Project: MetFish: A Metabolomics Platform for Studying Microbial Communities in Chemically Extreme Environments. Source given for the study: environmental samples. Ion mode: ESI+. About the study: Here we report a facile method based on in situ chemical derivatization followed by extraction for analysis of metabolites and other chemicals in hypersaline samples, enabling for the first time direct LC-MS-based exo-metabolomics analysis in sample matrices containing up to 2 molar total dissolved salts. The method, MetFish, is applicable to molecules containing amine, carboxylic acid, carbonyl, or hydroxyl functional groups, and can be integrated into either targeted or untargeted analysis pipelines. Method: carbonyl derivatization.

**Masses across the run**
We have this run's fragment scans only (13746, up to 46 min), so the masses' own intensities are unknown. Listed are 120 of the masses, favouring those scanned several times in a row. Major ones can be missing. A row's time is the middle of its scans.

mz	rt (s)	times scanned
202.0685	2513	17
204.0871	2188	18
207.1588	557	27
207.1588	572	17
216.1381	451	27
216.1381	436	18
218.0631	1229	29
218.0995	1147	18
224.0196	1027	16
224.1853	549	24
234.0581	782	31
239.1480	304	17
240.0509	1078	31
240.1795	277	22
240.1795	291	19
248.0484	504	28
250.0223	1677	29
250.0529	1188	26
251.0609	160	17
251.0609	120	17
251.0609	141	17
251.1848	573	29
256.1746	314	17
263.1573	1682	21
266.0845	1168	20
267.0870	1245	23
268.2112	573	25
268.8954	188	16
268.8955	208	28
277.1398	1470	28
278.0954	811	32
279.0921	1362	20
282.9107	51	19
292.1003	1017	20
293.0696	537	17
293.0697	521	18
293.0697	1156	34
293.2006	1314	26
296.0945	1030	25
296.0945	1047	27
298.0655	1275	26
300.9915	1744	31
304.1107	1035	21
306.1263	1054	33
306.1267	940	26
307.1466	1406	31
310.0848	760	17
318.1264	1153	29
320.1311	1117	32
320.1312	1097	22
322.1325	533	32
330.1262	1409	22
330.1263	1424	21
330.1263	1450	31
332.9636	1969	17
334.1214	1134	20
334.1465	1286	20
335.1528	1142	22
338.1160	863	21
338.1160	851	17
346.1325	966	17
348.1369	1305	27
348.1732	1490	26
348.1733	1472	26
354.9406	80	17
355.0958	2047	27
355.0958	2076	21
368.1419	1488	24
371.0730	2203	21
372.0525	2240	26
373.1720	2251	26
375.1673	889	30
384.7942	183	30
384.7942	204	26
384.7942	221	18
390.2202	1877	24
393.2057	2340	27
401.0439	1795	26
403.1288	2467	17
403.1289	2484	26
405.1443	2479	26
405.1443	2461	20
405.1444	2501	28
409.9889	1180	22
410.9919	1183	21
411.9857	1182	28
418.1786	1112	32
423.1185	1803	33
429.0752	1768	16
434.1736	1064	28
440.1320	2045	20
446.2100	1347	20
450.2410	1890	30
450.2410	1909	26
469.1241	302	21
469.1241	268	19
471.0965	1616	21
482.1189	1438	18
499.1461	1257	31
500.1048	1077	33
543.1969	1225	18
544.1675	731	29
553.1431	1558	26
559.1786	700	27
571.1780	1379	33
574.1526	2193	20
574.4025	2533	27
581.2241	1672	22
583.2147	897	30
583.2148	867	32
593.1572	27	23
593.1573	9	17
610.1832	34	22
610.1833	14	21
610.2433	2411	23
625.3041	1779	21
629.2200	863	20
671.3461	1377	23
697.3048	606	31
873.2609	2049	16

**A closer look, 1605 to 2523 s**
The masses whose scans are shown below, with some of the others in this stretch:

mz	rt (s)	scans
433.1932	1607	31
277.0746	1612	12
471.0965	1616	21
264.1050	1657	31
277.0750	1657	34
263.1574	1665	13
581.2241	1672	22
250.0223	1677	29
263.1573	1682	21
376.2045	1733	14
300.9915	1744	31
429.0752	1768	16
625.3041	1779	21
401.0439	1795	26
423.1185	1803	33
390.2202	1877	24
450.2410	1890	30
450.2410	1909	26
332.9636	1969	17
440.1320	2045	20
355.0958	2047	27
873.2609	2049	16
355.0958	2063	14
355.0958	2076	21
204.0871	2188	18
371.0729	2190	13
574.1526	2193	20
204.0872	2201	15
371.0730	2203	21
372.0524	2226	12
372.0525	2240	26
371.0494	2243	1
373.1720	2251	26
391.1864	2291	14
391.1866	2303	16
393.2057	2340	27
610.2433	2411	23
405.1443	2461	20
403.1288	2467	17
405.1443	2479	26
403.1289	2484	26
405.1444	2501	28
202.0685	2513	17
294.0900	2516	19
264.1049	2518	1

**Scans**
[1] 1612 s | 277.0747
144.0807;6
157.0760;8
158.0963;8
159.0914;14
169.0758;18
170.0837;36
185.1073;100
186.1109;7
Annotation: Reads as calcium adduct ion (CaC14H13N4+). (p = 0.53)

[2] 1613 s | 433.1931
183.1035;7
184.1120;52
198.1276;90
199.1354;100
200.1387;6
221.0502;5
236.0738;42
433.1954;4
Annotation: Unassigned.

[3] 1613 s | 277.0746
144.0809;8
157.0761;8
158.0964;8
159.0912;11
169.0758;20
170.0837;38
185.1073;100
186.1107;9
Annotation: Reads as calcium adduct ion (CaC14H13N4+). (p = 0.53)

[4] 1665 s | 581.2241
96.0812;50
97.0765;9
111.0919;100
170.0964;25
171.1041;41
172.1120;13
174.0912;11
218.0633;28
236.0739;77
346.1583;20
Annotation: Ion C30H37N4O4S2+, likely [M+H]+ of C30H36N4O4S2; structure open. (p = 0.81).
Peak assignments: 218.0633 C12H12NOS+ | 172.1120 C12H14N+ | 170.0964 C12H12N+ | 111.0919 C6H11N2+ | 97.0765 C5H9N2+ | 96.0812 C6H10N+

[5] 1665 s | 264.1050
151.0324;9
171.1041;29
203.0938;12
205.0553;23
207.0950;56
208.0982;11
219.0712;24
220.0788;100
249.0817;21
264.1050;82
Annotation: Reads as calcium adduct ion (CaC16H18N+). (p = 0.54)

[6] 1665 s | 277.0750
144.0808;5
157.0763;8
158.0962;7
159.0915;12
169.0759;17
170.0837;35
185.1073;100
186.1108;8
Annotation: Reads as calcium adduct ion (CaC14H13N4+). (p = 0.53)

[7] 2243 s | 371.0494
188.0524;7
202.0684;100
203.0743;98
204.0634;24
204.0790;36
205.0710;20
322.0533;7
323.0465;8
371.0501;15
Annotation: Ranked ion formulas (unconfirmed): C12H16N2NaO8S+ 0.15.

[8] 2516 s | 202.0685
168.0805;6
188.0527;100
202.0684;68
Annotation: The ion is C12H12NS+. (p = 0.98).
Peak assignments: 202.0684 C12H12NS+ precursor | 188.0527 C11H10NS+ (loss of CH2) | 168.0805 C12H10N+ (loss of H2S)

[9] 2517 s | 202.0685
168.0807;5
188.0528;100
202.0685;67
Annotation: The ion is C12H12NS+. (p = 0.98).
Peak assignments: 202.0685 C12H12NS+ precursor | 188.0528 C11H10NS+ (loss of CH2) | 168.0807 C12H10N+ (loss of H2S)

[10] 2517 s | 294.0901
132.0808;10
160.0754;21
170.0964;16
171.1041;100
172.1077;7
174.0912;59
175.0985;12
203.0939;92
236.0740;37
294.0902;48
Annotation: Ion C13H16N3O3S+, likely [M+H]+ of C13H15N3O3S; structure open. (p = 0.98).
Ranked candidates for C13H15N3O3S [M+H]+: CN(C)c1cccc2c(S(=O)(=O)NNC=O)cccc12 (in silico) 0.13 | none of these 0.87
Peak assignments: 294.0902 C13H16N3O3S+ precursor | 170.0964 C12H12N+ | 160.0754 C10H10NO+ | 132.0808 C9H10N+

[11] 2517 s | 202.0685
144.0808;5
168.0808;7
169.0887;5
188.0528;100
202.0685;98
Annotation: The ion is C12H12NS+. (p = 0.98).
Peak assignments: 202.0685 C12H12NS+ precursor | 188.0528 C11H10NS+ (loss of CH2) | 168.0808 C12H10N+ (loss of H2S) | 144.0808 C10H10N+ (loss of C2H2S)

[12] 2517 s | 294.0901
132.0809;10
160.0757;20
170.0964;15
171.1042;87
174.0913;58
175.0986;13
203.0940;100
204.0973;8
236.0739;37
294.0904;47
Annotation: Ion C13H16N3O3S+, likely [M+H]+ of C13H15N3O3S; structure open. (p = 0.98).
Ranked candidates for C13H15N3O3S [M+H]+: CN(C)c1cccc2c(S(=O)(=O)NNC=O)cccc12 (in silico) 0.13 | none of these 0.87
Peak assignments: 294.0904 C13H16N3O3S+ precursor | 170.0964 C12H12N+ | 160.0757 C10H10NO+ | 132.0809 C9H10N+

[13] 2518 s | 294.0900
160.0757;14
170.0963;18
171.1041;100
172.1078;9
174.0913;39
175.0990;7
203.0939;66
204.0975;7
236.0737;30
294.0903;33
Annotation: Ion C13H16N3O3S+, likely [M+H]+ of C13H15N3O3S; structure open. (p = 0.98). Class: Naphthalenes.
Ranked candidates for C13H15N3O3S [M+H]+: CN(C)c1cccc2c(S(=O)(=O)NNC=O)cccc12 (in silico) 0.13 | none of these 0.87
Peak assignments: 294.0903 C13H16N3O3S+ precursor | 170.0963 C12H12N+ | 160.0757 C10H10NO+

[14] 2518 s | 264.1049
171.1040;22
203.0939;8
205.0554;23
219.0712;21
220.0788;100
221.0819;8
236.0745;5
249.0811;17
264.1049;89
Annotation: Ion C14H18NO2S+, likely [M+H]+ of C14H17NO2S; structure open. (p = 0.95).
Peak assignments: 264.1049 C14H18NO2S+ precursor | 220.0788 C12H14NOS+ (loss of C2H4O)

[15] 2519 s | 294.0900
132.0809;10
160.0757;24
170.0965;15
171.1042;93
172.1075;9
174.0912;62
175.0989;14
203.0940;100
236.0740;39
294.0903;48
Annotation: Ion C13H16N3O3S+, likely [M+H]+ of C13H15N3O3S; structure open. (p = 0.98).
Ranked candidates for C13H15N3O3S [M+H]+: CN(C)c1cccc2c(S(=O)(=O)NNC=O)cccc12 (in silico) 0.13 | none of these 0.87
Peak assignments: 294.0903 C13H16N3O3S+ precursor | 170.0965 C12H12N+ | 160.0757 C10H10NO+ | 132.0809 C9H10N+

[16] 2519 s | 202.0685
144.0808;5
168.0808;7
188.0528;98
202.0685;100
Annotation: The ion is C12H12NS+. (p = 0.98).
Ranked candidates for C12H11NS [M+H]+: 4-methyl-2,3-dihydrothieno[3,2-c]quinoline, Cc1nc2ccccc2c2c1CCS2 0.14 | none of these 0.86
Peak assignments: 202.0685 C12H12NS+ precursor | 188.0528 C11H10NS+ (loss of CH2) | 168.0808 C12H10N+ (loss of H2S) | 144.0808 C10H10N+ (loss of C2H2S)

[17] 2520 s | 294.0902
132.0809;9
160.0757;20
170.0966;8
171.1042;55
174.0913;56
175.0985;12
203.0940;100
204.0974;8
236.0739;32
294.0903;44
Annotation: Ion C13H16N3O3S+, likely [M+H]+ of C13H15N3O3S; structure open. (p = 0.97). Class: Naphthalenes.
Ranked candidates for C13H15N3O3S [M+H]+: CN(C)c1cccc2c(S(=O)(=O)NNC=O)cccc12 (in silico) 0.13 | none of these 0.87
Peak assignments: 294.0903 C13H16N3O3S+ precursor | 170.0966 C12H12N+ | 160.0757 C10H10NO+ | 132.0809 C9H10N+

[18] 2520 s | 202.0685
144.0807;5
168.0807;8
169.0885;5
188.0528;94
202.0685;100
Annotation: The ion is C12H12NS+. (p = 0.98).
Ranked candidates for C12H11NS [M+H]+: 4-methyl-2,3-dihydrothieno[3,2-c]quinoline, Cc1nc2ccccc2c2c1CCS2 0.14 | none of these 0.86
Peak assignments: 202.0685 C12H12NS+ precursor | 188.0528 C11H10NS+ (loss of CH2) | 168.0807 C12H10N+ (loss of H2S) | 144.0807 C10H10N+ (loss of C2H2S)

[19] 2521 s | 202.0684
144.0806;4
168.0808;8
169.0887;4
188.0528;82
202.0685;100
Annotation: The ion is C12H12NS+. (p = 0.98).
Ranked candidates for C12H11NS [M+H]+: 4-methyl-2,3-dihydrothieno[3,2-c]quinoline, Cc1nc2ccccc2c2c1CCS2 0.14 | none of these 0.86
Peak assignments: 202.0685 C12H12NS+ precursor | 188.0528 C11H10NS+ (loss of CH2) | 168.0808 C12H10N+ (loss of H2S) | 144.0806 C10H10N+ (loss of C2H2S)

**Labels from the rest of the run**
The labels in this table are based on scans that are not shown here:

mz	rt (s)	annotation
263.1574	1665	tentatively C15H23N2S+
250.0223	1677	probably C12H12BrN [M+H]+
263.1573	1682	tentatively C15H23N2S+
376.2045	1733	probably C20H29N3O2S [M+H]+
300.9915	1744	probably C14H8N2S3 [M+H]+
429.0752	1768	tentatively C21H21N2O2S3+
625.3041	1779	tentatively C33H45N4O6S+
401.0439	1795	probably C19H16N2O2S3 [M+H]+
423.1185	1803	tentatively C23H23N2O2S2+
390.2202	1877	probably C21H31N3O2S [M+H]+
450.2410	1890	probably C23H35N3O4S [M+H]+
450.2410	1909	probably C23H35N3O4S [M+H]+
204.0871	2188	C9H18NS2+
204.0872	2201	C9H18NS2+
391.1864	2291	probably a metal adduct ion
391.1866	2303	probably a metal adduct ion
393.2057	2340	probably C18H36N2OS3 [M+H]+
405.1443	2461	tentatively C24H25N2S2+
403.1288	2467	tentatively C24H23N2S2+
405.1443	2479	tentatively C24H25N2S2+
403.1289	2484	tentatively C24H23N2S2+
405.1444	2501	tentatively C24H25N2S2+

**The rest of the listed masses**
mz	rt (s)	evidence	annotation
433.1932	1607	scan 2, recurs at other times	unknown (perhaps background, or a peak's tail)
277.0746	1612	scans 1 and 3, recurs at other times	probably a calcium adduct ion (perhaps background, or a peak's tail)
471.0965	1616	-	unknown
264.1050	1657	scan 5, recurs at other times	probably a calcium adduct ion (perhaps background, or a peak's tail)
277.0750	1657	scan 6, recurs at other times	probably a calcium adduct ion (perhaps background, or a peak's tail)
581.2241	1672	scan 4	probably C30H36N4O4S2 [M+H]+
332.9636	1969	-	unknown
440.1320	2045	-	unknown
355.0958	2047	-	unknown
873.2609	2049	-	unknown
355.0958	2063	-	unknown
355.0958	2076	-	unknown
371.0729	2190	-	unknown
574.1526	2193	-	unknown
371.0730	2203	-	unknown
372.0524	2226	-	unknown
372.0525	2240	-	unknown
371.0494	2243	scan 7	unknown
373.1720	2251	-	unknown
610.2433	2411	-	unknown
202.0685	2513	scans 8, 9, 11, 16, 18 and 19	C12H12NS+
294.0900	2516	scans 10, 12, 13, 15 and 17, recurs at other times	probably C13H15N3O3S [M+H]+ (perhaps background, or a peak's tail)
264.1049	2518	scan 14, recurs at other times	probably C14H17NO2S [M+H]+ (perhaps background, or a peak's tail)